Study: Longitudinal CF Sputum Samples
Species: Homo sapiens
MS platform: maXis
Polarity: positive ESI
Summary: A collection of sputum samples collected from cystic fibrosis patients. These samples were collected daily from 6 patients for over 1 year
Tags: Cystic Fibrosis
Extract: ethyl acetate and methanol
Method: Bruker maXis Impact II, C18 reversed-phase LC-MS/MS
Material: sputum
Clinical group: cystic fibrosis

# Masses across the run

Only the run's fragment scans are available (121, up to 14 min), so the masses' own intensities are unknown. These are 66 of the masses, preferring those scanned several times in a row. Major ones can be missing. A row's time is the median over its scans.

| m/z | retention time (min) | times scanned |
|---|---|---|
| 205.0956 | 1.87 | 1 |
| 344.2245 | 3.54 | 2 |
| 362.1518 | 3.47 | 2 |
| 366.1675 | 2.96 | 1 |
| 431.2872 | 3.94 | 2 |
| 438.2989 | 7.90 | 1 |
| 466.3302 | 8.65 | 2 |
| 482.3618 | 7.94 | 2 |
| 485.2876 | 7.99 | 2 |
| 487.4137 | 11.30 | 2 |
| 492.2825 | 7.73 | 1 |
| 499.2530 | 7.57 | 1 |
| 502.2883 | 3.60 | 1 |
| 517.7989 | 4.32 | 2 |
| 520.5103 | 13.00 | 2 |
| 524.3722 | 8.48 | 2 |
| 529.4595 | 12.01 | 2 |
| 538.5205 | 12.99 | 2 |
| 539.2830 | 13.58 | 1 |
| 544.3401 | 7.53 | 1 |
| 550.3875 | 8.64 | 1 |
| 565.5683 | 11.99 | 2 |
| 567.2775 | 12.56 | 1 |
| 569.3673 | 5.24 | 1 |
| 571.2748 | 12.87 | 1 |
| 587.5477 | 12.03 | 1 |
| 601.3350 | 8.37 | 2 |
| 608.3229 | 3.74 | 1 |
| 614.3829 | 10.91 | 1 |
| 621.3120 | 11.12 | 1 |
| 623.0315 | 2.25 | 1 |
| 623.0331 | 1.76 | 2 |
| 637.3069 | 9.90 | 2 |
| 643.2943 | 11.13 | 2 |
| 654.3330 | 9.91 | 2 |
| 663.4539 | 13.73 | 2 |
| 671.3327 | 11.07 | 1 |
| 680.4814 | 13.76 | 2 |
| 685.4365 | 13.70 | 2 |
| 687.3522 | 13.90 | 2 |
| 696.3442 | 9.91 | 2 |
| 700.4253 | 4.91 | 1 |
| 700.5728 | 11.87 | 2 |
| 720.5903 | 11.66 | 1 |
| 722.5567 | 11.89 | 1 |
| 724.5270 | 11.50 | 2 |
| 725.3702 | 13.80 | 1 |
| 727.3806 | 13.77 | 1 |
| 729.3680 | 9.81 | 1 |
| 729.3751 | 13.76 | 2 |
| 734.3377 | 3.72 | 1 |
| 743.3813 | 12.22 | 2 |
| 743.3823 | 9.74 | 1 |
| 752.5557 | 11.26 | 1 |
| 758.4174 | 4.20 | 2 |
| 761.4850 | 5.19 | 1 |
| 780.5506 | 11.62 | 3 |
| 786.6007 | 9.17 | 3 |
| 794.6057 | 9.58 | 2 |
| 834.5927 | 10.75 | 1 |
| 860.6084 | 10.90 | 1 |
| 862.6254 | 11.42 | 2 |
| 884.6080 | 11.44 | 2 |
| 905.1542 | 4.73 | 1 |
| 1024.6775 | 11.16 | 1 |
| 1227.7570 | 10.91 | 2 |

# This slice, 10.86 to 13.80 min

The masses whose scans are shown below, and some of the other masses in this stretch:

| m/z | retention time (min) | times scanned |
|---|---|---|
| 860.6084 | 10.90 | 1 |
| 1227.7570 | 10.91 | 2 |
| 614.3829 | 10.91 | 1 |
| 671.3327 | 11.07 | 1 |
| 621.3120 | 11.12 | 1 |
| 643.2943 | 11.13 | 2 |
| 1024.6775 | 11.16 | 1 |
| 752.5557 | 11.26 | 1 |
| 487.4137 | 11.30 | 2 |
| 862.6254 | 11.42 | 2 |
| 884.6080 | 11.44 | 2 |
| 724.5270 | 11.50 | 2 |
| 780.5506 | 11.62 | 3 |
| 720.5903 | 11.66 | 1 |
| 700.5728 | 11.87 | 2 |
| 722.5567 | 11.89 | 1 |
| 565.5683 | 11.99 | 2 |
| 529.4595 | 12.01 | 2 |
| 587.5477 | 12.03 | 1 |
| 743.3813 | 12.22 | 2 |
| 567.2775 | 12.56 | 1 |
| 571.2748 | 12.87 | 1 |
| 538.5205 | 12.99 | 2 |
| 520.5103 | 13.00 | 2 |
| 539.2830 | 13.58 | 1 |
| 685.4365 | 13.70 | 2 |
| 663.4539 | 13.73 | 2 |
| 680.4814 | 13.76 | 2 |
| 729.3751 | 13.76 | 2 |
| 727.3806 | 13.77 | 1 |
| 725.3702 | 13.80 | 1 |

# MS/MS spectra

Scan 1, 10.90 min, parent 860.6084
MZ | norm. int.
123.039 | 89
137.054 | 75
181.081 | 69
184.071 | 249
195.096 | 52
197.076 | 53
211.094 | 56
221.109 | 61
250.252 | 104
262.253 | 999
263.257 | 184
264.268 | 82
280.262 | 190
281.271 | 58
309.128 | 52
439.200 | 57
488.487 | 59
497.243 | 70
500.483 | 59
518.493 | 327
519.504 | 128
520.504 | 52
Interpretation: A weak lead: Hex2Cer 34:2;O2, C46H85NO13, [M+H]+. (p = 0.71).
Peaks:
250.252 C17H32N+
262.253 C18H32N+
264.268 C18H34N+
280.262 C18H34NO+
309.128 C23H17O+
500.483 C34H62NO+
518.493 C34H64NO2+
520.504 C34H66NO2+

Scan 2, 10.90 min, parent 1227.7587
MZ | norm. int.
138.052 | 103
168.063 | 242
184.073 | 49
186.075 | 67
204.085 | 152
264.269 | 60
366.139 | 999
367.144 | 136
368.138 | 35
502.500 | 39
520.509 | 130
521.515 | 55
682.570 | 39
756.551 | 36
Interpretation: Tentatively CCCCCCCCCCCCCC=CC(O)C(COC1OC(CO)C(OC2OC(CO)C(OC3OC(CO)C(O)C(O)C3NC(C)=O)C(OC3OC(CO)C(O)C(O)C3O)C2O)C(O)C1O)NC(=O)CCCCCCCCCCCCCCC or a related isomer (C60H110N2O23, [M+H]+). (p = 0.52).
Peaks:
186.075 C8H12NO4+
204.085 C8H14NO5+
264.269 C18H34N+
366.139 C14H24NO10+

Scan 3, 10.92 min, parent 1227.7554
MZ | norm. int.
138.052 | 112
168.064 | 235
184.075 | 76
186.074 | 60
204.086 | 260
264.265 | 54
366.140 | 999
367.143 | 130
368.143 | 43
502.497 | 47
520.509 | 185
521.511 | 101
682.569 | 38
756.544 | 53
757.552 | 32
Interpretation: Tentatively CCCCCCCCCCCCCC=CC(O)C(COC1OC(CO)C(OC2OC(CO)C(OC3OC(CO)C(O)C(O)C3NC(C)=O)C(OC3OC(CO)C(O)C(O)C3O)C2O)C(O)C1O)NC(=O)CCCCCCCCCCCCCCC or a related isomer (C60H110N2O23, [M+H]+). (p = 0.52).
Peaks:
168.064 C8H10NO3+
204.086 C8H14NO5+
366.140 C14H24NO10+
502.497 C34H64NO+
756.544 C38H78NO13+

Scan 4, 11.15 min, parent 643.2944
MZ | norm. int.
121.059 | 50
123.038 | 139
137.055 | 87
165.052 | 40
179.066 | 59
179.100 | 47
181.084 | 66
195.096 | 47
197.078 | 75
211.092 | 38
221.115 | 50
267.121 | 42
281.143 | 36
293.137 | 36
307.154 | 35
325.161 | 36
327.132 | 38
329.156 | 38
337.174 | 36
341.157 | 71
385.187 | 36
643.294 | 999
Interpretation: Best ion formula, uncertain: C33H50NaO7P2+. This ion alone may not settle the call.

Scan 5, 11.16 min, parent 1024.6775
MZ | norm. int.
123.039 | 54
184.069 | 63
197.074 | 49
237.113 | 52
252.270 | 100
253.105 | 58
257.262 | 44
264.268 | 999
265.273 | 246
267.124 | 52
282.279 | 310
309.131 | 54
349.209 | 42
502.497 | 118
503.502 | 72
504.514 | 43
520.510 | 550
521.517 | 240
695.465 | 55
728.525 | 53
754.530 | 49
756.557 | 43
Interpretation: Likely formula C52H97NO18 ([M+H]+, ion C52H98NO18+). (p = 0.95). Class: Sphingolipids.
Peaks:
237.113 C13H17O4+
252.270 C17H34N+
253.105 C13H17O5+
264.268 C18H34N+
267.124 C14H19O5+
282.279 C18H36NO+
309.131 C16H21O6+
502.497 C34H64NO+
504.514 C34H66NO+
728.525 C40H74NO10+
754.530 C38H76NO13+
756.557 C42H78NO10+

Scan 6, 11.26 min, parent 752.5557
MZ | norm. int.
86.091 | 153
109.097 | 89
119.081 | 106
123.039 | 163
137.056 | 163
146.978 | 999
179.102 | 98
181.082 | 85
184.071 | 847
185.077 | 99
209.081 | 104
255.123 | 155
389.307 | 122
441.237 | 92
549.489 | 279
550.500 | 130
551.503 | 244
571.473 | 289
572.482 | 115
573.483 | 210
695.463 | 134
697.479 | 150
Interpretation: Best ion formula, uncertain: C43H79NO7P+. (p = 0.66).
Peaks:
209.081 C11H13O4+
441.237 C23H38O6P+
550.500 C38H64NO+
551.503 C35H67O4+
571.473 C37H63O4+

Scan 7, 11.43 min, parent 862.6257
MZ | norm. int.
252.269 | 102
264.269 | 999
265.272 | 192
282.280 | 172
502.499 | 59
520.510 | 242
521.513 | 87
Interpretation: C46H87NO13, seen as [M+H]+: Hex2Cer 18:1;O2/16:0. Belongs to dihexosylceramide.
Peaks:
252.269 C17H34N+
264.269 C18H34N+
282.280 C18H36NO+
502.499 C34H64NO+
520.510 C34H66NO2+

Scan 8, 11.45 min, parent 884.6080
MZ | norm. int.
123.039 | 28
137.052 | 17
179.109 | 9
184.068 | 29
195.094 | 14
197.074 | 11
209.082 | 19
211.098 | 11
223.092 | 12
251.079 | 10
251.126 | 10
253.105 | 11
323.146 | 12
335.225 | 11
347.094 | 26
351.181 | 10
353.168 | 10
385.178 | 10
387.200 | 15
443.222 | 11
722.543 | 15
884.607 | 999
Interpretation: Appears at about the same time as scan 7, and together they fit one molecule, C46H87NO13, as [M+H]+ there and [M+Na]+ here. That would make the ion C46H87NNaO13+.
Peaks:
209.082 C11H13O4+
223.092 C10H16NaO4+
351.181 C19H27O6+
722.543 C38H76NO11+
884.607 C46H87NNaO13+ (precursor)

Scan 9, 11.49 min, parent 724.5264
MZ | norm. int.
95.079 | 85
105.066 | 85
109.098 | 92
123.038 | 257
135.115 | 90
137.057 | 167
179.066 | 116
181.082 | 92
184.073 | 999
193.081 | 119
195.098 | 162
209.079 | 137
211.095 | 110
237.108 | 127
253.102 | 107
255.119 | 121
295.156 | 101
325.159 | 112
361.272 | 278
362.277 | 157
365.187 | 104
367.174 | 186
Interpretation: Best ion formula, uncertain: C41H75NO7P+. (p = 0.76). Class: Glycerophospholipids.
Peaks:
209.079 C11H13O4+
211.095 C11H15O4+
253.102 C20H13+
325.159 C24H21O+
361.272 C23H37O3+

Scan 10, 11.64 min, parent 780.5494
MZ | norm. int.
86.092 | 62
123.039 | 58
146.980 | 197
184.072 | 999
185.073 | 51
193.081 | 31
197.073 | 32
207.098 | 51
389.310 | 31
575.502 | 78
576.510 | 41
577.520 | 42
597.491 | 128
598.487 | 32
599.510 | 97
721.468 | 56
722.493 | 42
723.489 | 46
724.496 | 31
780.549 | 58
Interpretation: Best ion formula, uncertain: C42H80NNaO8P+. (p = 0.62). Class: Glycerophospholipids.
Peaks:
146.980 C2H5NaO4P+
207.098 C10H16NaO3+
723.489 C39H73NaO8P+ loss of C3H7N
780.549 C42H80NNaO8P+ (precursor)

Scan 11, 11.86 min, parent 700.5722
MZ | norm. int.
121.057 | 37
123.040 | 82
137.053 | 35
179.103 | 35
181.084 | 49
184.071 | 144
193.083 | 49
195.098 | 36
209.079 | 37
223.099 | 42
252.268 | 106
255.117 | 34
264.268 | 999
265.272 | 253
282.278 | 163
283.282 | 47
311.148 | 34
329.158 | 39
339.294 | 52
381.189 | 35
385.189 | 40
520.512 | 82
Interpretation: hexosylceramide; HexCer 18:1;O2/16:0; C40H77NO8; [M+H]+.
Peaks:
252.268 C17H34N+
264.268 C18H34N+
282.278 C18H36NO+

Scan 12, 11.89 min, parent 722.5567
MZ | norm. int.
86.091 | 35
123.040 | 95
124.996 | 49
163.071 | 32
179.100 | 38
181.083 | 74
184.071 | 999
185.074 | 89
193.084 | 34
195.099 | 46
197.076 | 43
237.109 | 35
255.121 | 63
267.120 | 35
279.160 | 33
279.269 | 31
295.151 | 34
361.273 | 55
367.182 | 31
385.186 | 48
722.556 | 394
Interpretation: Appears at about the same time as scan 11, and the two masses fit one molecule, C40H77NO8, as [M+H]+ there and [M+Na]+ here. Without that clue: Best ion formula, uncertain: C39H79NO8P+. The selected precursor is its M+2 isotope peak. (p = 0.50)

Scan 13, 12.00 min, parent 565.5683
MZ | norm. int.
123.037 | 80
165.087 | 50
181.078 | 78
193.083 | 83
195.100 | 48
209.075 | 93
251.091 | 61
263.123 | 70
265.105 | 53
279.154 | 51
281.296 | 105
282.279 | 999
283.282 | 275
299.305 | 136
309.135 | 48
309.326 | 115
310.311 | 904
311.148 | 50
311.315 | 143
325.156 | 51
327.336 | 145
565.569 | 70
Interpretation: Tentatively N-[2-(hexadecanoylamino)ethyl]octadecanamide, CCCCCCCCCCCCCCCCCC(=O)NCCNC(=O)CCCCCCCCCCCCCCC or a related isomer (C36H72N2O2, [M+H]+). A better scan would help confirm this. (p = 0.69).
Peaks:
281.296 C18H37N2+
282.279 C18H36NO+
299.305 C18H39N2O+
309.326 C20H41N2+
310.311 C20H40NO+
327.336 C20H43N2O+
565.569 C36H73N2O2+ (precursor)

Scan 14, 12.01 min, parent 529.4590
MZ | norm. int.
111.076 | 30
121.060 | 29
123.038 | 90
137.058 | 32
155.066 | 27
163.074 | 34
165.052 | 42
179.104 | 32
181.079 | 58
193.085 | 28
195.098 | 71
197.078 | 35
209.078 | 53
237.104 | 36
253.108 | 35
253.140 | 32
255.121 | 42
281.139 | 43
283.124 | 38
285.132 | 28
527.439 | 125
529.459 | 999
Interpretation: Composition C33H62NaO3+; not identified further. This ion alone may not settle the call.

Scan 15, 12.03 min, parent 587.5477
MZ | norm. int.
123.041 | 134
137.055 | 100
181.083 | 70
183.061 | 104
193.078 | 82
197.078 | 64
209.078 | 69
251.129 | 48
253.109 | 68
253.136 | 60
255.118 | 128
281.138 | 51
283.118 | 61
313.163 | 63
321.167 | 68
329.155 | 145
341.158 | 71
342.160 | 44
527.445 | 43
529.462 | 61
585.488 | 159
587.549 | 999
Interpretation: Elutes with scan 13, and the two masses fit one molecule, C36H72N2O2, as [M+H]+ there and [M+Na]+ here. That would make the ion C36H72N2NaO2+.

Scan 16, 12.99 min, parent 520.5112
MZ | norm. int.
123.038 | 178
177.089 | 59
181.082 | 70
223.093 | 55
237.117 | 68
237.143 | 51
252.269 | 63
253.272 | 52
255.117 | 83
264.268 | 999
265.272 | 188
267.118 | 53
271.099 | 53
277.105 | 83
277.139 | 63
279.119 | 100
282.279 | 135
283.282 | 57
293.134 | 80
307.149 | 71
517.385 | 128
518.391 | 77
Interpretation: Best ion formula, uncertain: C34H66NO2+. (p = 0.89). Class: Sphingolipids.
Peaks:
252.269 C17H34N+
264.268 C18H34N+
282.279 C18H36NO+

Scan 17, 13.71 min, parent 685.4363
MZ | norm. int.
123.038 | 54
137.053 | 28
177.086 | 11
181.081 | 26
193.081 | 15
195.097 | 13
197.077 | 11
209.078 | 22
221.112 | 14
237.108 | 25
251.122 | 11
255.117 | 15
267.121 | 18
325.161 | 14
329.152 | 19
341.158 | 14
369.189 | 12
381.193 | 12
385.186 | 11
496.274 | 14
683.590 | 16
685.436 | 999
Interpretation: Best ion formula, uncertain: C42H63NaO4P+. This ion alone may not settle the call.

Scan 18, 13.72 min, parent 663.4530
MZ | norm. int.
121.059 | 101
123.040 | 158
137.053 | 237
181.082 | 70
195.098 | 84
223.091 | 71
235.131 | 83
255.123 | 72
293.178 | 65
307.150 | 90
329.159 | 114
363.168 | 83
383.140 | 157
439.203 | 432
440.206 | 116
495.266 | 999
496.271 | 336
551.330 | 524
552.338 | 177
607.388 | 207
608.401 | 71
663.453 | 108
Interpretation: Likely Tris(2,4-di-tert-butylphenyl)phosphate, CC(C)(C)c1ccc(OP(=O)(Oc2ccc(C(C)(C)C)cc2C(C)(C)C)Oc2ccc(C(C)(C)C)cc2C(C)(C)C)c(C(C)(C)C)c1 or a close isomer (C42H63O4P, [M+H]+). A better scan would help confirm this. (p = 0.71).
Peaks:
383.140 C22H24O4P+
439.203 C26H32O4P+
495.266 C30H40O4P+
551.330 C34H48O4P+
607.388 C38H56O4P+ loss of C4H8
663.453 C42H64O4P+ (precursor)
Possible structures for C42H63O4P [M+H]+ (probability):
Tris(2,4-di-tert-butylphenyl)phosphate, CC(C)(C)c1ccc(OP(=O)(Oc2ccc(C(C)(C)C)cc2C(C)(C)C)Oc2ccc(C(C)(C)C)cc2C(C)(C)C)c(C(C)(C)C)c1: 0.42
tris(2,5-ditert-butylphenyl) phosphate, CC(C)(C)c1ccc(C(C)(C)C)c(OP(=O)(Oc2cc(C(C)(C)C)ccc2C(C)(C)C)Oc2cc(C(C)(C)C)ccc2C(C)(C)C)c1: 0.04
tris(2,6-ditert-butylphenyl) phosphate, CC(C)(C)c1cccc(C(C)(C)C)c1OP(=O)(Oc1c(C(C)(C)C)cccc1C(C)(C)C)Oc1c(C(C)(C)C)cccc1C(C)(C)C: 0.03
none of these: 0.51

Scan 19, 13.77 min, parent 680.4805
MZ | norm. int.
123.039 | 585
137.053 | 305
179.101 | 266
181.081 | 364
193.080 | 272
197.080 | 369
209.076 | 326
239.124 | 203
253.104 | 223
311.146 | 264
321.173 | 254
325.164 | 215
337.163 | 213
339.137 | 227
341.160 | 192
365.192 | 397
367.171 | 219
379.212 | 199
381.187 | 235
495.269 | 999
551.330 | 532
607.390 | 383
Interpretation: Appears at about the same time as scan 18, and together they fit one molecule, C42H63O4P, as [M+H]+ there and [M+NH4]+ here. That would make the ion C42H67NO4P+.

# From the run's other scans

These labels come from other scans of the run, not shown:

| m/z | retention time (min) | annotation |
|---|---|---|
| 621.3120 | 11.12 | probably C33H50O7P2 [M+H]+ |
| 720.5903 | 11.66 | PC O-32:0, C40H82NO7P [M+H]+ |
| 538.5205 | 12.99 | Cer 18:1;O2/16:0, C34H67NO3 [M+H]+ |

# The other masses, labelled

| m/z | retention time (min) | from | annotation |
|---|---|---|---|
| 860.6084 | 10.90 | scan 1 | tentatively Hex2Cer 34:2;O2, C46H85NO13 [M+H]+ |
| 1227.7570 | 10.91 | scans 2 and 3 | tentatively CCCCCCCCCCCCCC=CC(O)C(COC1OC(CO)C(OC2OC(CO)C(OC3OC(CO)C(O)C(O)C3NC(C)=O)C(OC3OC(CO)C(O)C(O)C3O)C2O)C(O)C1O)NC(=O)CCCCCCCCCCCCCCC or an isomer, C60H110N2O23 [M+H]+ |
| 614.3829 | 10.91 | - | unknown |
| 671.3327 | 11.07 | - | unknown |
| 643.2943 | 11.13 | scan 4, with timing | probably [M+Na]+ of the molecule that gives 621.3120 (C33H50O7P2) |
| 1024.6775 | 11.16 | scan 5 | probably C52H97NO18 [M+H]+ |
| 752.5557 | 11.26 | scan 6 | tentatively C43H79NO7P+ |
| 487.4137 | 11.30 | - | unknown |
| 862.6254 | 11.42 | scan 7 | putatively Hex2Cer 18:1;O2/16:0, C46H87NO13 [M+H]+ |
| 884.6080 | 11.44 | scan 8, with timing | probably [M+Na]+ of the molecule that gives 862.6254 (putatively Hex2Cer 18:1;O2/16:0) |
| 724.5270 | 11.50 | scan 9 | tentatively C41H75NO7P+ |
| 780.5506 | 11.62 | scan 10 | tentatively C42H80NNaO8P+ |
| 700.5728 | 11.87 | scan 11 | HexCer 18:1;O2/16:0, C40H77NO8 [M+H]+ |
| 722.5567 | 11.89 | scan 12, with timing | probably [M+Na]+ of the molecule that gives 700.5728 (HexCer 18:1;O2/16:0) |
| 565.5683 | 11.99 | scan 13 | tentatively N-[2-(hexadecanoylamino)ethyl]octadecanamide or an isomer, C36H72N2O2 [M+H]+, usually a lab contaminant |
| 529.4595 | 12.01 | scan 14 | probably C33H62NaO3+ |
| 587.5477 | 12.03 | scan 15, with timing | probably [M+Na]+ of the molecule that gives 565.5683 (tentatively N-[2-(hexadecanoylamino)ethyl]octadecanamide or an isomer), usually a lab contaminant |
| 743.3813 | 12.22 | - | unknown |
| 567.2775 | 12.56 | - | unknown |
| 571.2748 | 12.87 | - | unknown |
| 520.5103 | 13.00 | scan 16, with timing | probably [M+H-H2O]+ of the molecule that gives 538.5205 (Cer 18:1;O2/16:0) |
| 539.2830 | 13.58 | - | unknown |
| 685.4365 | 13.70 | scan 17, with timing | probably [M+Na]+ of the molecule that gives 663.4539 (likely Tris(2,4-di-tert-butylphenyl)phosphate or an isomer), usually a lab contaminant |
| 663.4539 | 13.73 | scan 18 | likely Tris(2,4-di-tert-butylphenyl)phosphate or an isomer, C42H63O4P [M+H]+, usually a lab contaminant |
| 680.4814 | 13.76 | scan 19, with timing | probably [M+NH4]+ of the molecule that gives 663.4539 (likely Tris(2,4-di-tert-butylphenyl)phosphate or an isomer), usually a lab contaminant |
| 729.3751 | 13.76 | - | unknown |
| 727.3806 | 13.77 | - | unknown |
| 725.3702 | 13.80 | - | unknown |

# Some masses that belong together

- At 11.12 min, 2 masses probably come from one molecule, C33H50O7P2: 621.3120 [M+H]+ and 643.2943 [M+Na]+.
- At 11.42 min, 2 masses probably come from one molecule, putatively Hex2Cer 18:1;O2/16:0 (C46H87NO13): 862.6254 [M+H]+ and 884.6080 [M+Na]+.
- At 11.87 min, 2 masses probably come from one molecule, HexCer 18:1;O2/16:0 (C40H77NO8): 700.5728 [M+H]+ and 722.5567 [M+Na]+.
- At 11.99 min, 2 masses probably come from one molecule, tentatively N-[2-(hexadecanoylamino)ethyl]octadecanamide or an isomer (C36H72N2O2), usually a lab contaminant: 565.5683 [M+H]+ and 587.5477 [M+Na]+.
- At 12.99 min, 2 masses probably come from one molecule, Cer 18:1;O2/16:0 (C34H67NO3): 538.5205 [M+H]+ and 520.5103 [M+H-H2O]+.
- At 13.73 min, 3 masses probably come from one molecule, likely Tris(2,4-di-tert-butylphenyl)phosphate or an isomer (C42H63O4P), usually a lab contaminant: 663.4539 [M+H]+, 685.4365 [M+Na]+ and 680.4814 [M+NH4]+.